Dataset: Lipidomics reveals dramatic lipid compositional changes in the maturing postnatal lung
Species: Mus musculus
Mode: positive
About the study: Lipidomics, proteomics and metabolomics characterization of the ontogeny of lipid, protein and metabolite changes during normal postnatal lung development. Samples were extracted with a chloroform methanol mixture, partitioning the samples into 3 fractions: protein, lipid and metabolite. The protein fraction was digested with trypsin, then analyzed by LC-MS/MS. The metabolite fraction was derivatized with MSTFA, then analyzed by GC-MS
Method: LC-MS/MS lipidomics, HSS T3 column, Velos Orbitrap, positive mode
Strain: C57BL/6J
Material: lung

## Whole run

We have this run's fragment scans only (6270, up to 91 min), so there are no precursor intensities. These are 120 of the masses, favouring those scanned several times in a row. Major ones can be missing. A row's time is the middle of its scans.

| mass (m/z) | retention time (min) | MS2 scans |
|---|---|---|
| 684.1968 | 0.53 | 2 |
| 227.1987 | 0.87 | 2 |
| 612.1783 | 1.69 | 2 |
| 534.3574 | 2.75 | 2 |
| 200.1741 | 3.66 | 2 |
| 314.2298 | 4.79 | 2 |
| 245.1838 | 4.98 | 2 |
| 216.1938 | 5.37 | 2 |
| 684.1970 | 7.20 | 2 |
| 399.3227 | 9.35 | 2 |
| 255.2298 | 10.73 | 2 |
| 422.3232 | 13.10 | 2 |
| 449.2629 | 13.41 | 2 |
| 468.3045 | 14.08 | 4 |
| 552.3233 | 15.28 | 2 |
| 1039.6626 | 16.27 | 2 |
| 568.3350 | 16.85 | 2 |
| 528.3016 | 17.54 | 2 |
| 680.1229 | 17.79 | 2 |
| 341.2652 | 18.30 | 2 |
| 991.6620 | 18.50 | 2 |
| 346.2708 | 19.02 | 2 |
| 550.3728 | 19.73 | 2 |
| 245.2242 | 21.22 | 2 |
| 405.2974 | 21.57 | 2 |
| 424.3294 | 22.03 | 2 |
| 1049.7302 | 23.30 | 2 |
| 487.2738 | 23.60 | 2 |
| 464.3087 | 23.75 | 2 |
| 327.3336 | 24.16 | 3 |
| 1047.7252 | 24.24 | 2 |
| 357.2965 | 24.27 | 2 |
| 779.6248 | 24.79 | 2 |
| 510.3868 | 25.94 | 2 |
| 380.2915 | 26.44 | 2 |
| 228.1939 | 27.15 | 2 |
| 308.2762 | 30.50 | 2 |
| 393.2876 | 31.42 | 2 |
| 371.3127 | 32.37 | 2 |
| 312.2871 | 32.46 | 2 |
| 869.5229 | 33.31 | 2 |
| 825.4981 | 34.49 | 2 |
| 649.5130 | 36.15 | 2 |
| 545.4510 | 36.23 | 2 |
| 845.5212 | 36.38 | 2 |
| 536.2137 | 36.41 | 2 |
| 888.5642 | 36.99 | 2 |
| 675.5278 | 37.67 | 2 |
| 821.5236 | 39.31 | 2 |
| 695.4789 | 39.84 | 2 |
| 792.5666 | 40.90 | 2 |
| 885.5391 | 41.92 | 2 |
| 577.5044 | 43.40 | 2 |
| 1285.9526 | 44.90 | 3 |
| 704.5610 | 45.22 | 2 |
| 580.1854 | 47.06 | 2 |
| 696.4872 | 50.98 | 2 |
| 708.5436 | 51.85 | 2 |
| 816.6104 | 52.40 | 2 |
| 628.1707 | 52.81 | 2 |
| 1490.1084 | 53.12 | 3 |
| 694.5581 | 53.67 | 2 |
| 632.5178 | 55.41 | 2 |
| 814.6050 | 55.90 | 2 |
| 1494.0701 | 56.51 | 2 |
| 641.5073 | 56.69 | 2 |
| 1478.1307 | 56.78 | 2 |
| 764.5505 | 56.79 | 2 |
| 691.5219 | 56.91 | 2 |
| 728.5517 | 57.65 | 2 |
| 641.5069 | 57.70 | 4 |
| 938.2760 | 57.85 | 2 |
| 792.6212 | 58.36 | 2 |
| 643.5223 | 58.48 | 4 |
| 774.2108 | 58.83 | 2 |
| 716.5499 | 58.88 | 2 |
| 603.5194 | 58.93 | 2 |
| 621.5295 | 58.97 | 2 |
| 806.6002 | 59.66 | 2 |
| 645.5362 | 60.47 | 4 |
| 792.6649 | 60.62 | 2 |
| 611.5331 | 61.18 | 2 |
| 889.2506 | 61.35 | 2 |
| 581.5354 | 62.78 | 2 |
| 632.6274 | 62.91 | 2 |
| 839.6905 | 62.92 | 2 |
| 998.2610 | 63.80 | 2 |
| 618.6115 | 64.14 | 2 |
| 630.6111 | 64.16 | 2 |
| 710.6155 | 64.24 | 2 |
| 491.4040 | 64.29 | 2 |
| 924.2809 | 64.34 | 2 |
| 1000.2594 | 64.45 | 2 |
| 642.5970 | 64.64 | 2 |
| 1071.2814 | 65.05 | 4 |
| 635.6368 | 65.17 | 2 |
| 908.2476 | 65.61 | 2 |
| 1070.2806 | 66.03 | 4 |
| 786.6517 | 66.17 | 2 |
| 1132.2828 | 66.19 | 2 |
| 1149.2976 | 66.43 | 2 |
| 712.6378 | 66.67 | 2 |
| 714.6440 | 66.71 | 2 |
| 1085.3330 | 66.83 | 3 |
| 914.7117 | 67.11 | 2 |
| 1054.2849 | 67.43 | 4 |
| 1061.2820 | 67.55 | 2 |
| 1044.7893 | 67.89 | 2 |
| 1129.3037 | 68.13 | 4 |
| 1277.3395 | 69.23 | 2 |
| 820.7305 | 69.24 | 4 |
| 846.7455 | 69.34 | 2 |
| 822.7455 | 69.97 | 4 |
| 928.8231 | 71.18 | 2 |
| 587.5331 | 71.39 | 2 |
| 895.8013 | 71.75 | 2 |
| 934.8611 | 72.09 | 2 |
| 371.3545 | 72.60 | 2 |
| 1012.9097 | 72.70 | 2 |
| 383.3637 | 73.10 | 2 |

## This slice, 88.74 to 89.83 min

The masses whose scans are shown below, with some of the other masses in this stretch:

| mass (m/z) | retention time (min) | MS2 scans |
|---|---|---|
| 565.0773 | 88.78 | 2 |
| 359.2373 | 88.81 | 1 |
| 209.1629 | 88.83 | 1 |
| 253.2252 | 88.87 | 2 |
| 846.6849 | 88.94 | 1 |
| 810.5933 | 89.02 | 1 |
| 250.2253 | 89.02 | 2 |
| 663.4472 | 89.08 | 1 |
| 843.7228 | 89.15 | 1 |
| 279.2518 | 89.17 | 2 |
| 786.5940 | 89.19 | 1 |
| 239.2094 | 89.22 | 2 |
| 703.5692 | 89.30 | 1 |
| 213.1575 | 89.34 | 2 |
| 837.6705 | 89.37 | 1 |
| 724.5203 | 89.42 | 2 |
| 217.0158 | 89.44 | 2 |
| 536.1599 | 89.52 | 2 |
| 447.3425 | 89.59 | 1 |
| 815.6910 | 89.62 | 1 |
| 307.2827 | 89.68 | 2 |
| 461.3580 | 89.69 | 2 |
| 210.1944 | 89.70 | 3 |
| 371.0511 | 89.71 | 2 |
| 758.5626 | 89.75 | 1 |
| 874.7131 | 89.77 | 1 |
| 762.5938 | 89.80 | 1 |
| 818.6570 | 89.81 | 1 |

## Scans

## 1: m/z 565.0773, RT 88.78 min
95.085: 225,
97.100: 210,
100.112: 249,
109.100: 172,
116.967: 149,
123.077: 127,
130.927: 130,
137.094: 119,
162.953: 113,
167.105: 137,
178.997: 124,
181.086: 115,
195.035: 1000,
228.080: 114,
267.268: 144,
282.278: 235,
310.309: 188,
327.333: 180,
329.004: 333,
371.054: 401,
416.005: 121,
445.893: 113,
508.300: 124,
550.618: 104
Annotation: Tentatively dTDP-D-glucose, Cc1cn(C2CC(O)C(COP(=O)(O)OP(=O)(O)OC3OC(CO)C(O)C(O)C3O)O2)c(=O)[nH]c1=O or a related isomer (C16H26N2O16P2, [M+H]+). A better scan would help confirm this.
Annotated peaks:
- 95.085 = C7H11+
- 97.100 = C7H13+
- 100.112 = C6H14N+
- 109.100 = C8H13+
- 137.094 = C9H13O+
- 162.953 = C2N2O5P+
- 167.105 = C10H15O2+

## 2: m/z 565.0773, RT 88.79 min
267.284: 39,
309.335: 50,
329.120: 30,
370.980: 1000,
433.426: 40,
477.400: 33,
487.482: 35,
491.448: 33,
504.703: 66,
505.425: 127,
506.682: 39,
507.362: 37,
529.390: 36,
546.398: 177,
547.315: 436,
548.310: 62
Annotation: Tentative composition C16H27N2O16P2+.

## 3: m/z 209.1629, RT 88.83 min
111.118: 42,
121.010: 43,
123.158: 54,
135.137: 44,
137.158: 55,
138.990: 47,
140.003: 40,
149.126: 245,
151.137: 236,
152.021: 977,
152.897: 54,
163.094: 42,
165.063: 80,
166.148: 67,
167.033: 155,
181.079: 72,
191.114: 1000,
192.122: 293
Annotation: The ion is C12H21N2O+. A better scan would help confirm this. Some main peaks are unassigned, so the spectrum may be mixed.

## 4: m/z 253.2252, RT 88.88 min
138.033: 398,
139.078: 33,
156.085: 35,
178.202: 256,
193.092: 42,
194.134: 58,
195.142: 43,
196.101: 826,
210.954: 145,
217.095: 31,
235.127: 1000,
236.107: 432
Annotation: The ion is C15H29N2O+. A better scan would help confirm this. Some main peaks are unassigned, so the spectrum may be mixed.

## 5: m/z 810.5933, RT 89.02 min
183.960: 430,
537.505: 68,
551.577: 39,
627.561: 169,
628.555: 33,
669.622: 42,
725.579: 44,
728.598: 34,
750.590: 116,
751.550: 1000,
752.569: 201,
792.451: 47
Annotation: Tentative composition C46H85NO8P+.

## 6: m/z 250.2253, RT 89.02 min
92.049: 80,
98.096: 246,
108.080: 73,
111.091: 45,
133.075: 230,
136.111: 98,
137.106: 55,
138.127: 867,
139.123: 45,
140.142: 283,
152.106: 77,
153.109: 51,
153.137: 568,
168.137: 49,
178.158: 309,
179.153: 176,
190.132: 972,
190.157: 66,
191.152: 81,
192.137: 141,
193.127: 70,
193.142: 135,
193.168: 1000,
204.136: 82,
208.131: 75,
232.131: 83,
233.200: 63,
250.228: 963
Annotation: Low-mass fragments fit 153.137 C9H17N2+, 140.142 C9H18N+, 138.127 C9H16N+, 137.106 C8H13N2+, 136.111 C9H14N+, 108.080 C7H10N+, 98.096 C6H12N+. No confident formula. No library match.

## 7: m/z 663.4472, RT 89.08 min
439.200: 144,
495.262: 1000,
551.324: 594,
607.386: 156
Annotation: [M+H]+ of C42H63O4P; probably Tris(2,4-di-tert-butylphenyl)phosphate, CC(C)(C)c1ccc(OP(=O)(Oc2ccc(C(C)(C)C)cc2C(C)(C)C)Oc2ccc(C(C)(C)C)cc2C(C)(C)C)c(C(C)(C)C)c1 or a near isomer. Class: Organic phosphoric acids and derivatives.
Possible structures for C42H63O4P [M+H]+ (probability):
- Tris(2,4-di-tert-butylphenyl)phosphate, CC(C)(C)c1ccc(OP(=O)(Oc2ccc(C(C)(C)C)cc2C(C)(C)C)Oc2ccc(C(C)(C)C)cc2C(C)(C)C)c(C(C)(C)C)c1 (0.40)
- tris(3,5-ditert-butylphenyl) phosphate, CC(C)(C)c1cc(OP(=O)(Oc2cc(C(C)(C)C)cc(C(C)(C)C)c2)Oc2cc(C(C)(C)C)cc(C(C)(C)C)c2)cc(C(C)(C)C)c1 (0.04)
- something else (0.56)
Annotated peaks:
- 439.200 = C26H32O4P+
- 495.262 = C30H40O4P+ (C12H24 lost)
- 551.324 = C34H48O4P+ (C8H16 lost)
- 607.386 = C38H56O4P+ (C4H8 lost)

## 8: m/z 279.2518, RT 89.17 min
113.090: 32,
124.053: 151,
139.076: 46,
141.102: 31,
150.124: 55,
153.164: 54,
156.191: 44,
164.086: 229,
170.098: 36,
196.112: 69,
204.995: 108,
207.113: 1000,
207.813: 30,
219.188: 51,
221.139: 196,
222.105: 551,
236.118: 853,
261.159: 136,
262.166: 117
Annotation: Tentative composition C16H31N4+. A better scan would help confirm this. Some main peaks are unassigned, so the spectrum may be mixed.

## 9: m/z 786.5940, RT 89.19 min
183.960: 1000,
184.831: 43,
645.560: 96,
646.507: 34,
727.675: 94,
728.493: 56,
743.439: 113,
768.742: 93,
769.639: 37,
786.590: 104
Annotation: Tentative composition C44H85NO8P+. Some main peaks are unassigned, so the spectrum may be mixed.

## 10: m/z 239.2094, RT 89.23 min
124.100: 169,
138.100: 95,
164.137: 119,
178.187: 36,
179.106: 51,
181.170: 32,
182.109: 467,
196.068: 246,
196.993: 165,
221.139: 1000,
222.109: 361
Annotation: The ion is C14H27N2O+. A better scan would help confirm this. Some main peaks are unassigned, so the spectrum may be mixed.

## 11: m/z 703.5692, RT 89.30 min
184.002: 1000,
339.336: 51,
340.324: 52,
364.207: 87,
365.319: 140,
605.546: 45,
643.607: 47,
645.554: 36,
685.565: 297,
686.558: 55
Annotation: Tentative composition C39H80N2O6P+.

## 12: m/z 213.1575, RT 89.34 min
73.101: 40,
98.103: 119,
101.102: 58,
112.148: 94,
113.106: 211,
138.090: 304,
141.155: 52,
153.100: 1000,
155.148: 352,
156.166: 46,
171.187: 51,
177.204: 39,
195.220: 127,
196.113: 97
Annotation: The ion is C11H21N2O2+. A better scan would help confirm this. Some main peaks are unassigned, so the spectrum may be mixed.

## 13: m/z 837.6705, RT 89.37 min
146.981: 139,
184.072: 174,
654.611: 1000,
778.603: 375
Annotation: Likely the lipid SM 42:1;O2 (C47H95N2O6P, [M+Na]+).
Annotated peaks:
- 146.981 = C2H5NaO4P+
- 654.611 = C42H81NNaO2+ (C5H14NO4P lost)
- 778.603 = C44H86NNaO6P+ (C3H9N lost)

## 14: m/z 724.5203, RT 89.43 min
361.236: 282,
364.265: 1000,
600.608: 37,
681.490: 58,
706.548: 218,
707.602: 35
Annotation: Tentative composition C41H75NO7P+.

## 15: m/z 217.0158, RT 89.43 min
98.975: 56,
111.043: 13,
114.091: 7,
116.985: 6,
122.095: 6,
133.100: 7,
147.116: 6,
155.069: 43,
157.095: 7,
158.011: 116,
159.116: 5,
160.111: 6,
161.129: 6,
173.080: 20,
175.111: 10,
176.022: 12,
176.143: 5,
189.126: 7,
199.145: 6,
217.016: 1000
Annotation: Low-mass fragments fit 111.043 C6H7O2+. No confident formula. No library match.

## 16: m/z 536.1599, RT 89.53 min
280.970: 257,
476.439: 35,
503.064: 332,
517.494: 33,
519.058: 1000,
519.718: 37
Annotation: Reads as siloxane background ion. A better scan would help confirm this.

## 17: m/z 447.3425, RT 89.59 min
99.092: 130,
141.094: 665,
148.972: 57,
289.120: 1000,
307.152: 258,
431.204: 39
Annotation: C28H47O4+; most likely C28H46O4 as [M+H]+. No structure assigned. Some main peaks are unassigned, so the spectrum may be mixed.

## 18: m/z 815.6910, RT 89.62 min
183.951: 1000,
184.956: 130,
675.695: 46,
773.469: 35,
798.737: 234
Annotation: Tentative composition C47H96N2O6P+. This ion alone may not settle the call. Some main peaks are unassigned, so the spectrum may be mixed.

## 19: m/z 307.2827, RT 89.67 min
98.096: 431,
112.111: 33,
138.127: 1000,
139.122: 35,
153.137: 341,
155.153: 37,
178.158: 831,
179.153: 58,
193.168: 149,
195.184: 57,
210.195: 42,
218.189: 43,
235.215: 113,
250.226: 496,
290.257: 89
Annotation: C18H35N4+; most likely C18H34N4 as [M+H]+. No structure assigned.
Possible structures for C18H34N4 [M+H]+ (probability):
- CC1(C)CC(=NN=C2CC(C)(C)NC(C)(C)C2)CC(C)(C)N1 (0.22)
- CCC1CC(=NN=C2CC(C)(C)NC(C)(C)C2)CC(C)(C)N1 (0.09)
- something else (0.69)
Annotated peaks:
- 98.096 = C6H12N+
- 138.127 = C9H16N+ (C9H19N3 lost)
- 153.137 = C9H17N2+ (C9H18N2 lost)
- 178.158 = C12H20N+ (C6H15N3 lost)
- 179.153 = C11H19N2+ (C7H16N2 lost)
- 193.168 = C12H21N2+ (C6H14N2 lost)
- 195.184 = C12H23N2+ (C6H12N2 lost)
- 210.195 = C12H24N3+ (C6H11N lost)
- 218.189 = C15H24N+ (C3H11N3 lost)
- 235.215 = C15H27N2+ (C3H8N2 lost)
- 250.226 = C15H28N3+ (C3H7N lost)
- 290.257 = C18H32N3+ (NH3 lost)

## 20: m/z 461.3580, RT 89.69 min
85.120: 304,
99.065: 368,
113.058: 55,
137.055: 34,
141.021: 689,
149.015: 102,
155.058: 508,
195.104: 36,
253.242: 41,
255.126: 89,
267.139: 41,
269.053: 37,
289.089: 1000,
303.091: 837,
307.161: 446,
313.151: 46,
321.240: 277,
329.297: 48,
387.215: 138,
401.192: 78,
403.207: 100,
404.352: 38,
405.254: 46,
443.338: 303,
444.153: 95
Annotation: Tentative composition C29H49O4+. A better scan would help confirm this. Some main peaks are unassigned, so the spectrum may be mixed.

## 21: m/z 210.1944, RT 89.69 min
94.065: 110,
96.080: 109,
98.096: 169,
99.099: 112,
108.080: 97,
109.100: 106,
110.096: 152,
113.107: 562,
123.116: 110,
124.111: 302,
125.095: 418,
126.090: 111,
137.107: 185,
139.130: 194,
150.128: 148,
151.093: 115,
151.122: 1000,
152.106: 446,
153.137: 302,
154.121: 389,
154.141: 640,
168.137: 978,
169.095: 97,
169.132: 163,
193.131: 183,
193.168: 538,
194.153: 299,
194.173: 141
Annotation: The ion is C12H24N3+. A better scan would help confirm this.

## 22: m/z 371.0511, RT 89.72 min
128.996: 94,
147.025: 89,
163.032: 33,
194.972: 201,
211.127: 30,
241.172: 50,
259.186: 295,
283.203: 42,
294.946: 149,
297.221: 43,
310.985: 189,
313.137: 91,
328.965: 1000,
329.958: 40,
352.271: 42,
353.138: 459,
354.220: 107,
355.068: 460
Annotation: Reads as metal adduct ion. A better scan would help confirm this.

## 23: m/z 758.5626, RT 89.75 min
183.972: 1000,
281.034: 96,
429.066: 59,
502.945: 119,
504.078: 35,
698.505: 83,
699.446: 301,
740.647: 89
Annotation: Tentative composition C42H81NO8P+. A better scan would help confirm this. Some main peaks are unassigned, so the spectrum may be mixed.

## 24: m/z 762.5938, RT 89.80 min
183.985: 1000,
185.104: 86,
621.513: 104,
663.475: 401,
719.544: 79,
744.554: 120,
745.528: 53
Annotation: Tentative composition C42H85NO8P+. Some main peaks are unassigned, so the spectrum may be mixed.

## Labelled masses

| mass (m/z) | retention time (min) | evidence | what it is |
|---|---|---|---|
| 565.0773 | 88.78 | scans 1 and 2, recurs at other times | tentatively dTDP-D-glucose or an isomer, C16H26N2O16P2 [M+H]+ (perhaps background, or a peak's tail) |
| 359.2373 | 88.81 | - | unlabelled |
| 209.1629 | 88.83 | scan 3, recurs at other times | probably C12H21N2O+ (the spectrum may be mixed) (perhaps background, or a peak's tail) |
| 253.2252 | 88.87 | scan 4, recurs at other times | probably C15H29N2O+ (the spectrum may be mixed) (perhaps background, or a peak's tail) |
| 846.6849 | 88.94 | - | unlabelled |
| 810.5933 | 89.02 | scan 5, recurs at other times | tentatively C46H85NO8P+ (perhaps background, or a peak's tail) |
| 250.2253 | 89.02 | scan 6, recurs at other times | unlabelled (perhaps background, or a peak's tail) |
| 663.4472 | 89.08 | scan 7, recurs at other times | likely Tris(2,4-di-tert-butylphenyl)phosphate or an isomer, C42H63O4P [M+H]+, usually a lab contaminant (perhaps background, or a peak's tail) |
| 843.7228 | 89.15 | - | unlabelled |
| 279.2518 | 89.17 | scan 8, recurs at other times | tentatively C16H31N4+ (the spectrum may be mixed) (perhaps background, or a peak's tail) |
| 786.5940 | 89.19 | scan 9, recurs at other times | tentatively C44H85NO8P+ (the spectrum may be mixed) (perhaps background, or a peak's tail) |
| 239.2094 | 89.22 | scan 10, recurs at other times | probably C14H27N2O+ (the spectrum may be mixed) (perhaps background, or a peak's tail) |
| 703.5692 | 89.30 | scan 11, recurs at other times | tentatively C39H80N2O6P+ (perhaps background, or a peak's tail) |
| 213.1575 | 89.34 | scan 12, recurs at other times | probably C11H21N2O2+ (the spectrum may be mixed) (perhaps background, or a peak's tail) |
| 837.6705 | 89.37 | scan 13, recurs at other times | likely SM 42:1;O2, C47H95N2O6P [M+Na]+ (perhaps background, or a peak's tail) |
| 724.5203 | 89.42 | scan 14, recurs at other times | tentatively C41H75NO7P+ (perhaps background, or a peak's tail) |
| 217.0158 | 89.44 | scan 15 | unlabelled |
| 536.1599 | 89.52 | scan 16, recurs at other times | probably a siloxane background ion (perhaps background, or a peak's tail) |
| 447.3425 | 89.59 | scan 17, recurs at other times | probably C28H46O4 [M+H]+ (the spectrum may be mixed) (perhaps background, or a peak's tail) |
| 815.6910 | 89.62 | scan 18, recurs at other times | tentatively C47H96N2O6P+ (the spectrum may be mixed) (perhaps background, or a peak's tail) |
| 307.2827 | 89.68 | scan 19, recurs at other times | probably C18H34N4 [M+H]+ (perhaps background, or a peak's tail) |
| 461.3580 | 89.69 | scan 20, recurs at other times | tentatively C29H49O4+ (the spectrum may be mixed) (perhaps background, or a peak's tail) |
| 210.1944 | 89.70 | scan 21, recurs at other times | probably C12H24N3+ (perhaps background, or a peak's tail) |
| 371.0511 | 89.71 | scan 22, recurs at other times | probably a metal adduct ion (perhaps background, or a peak's tail) |
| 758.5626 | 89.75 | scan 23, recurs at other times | tentatively C42H81NO8P+ (the spectrum may be mixed) (perhaps background, or a peak's tail) |
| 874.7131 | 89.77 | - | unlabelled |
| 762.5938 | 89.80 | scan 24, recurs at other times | tentatively C42H85NO8P+ (the spectrum may be mixed) (perhaps background, or a peak's tail) |
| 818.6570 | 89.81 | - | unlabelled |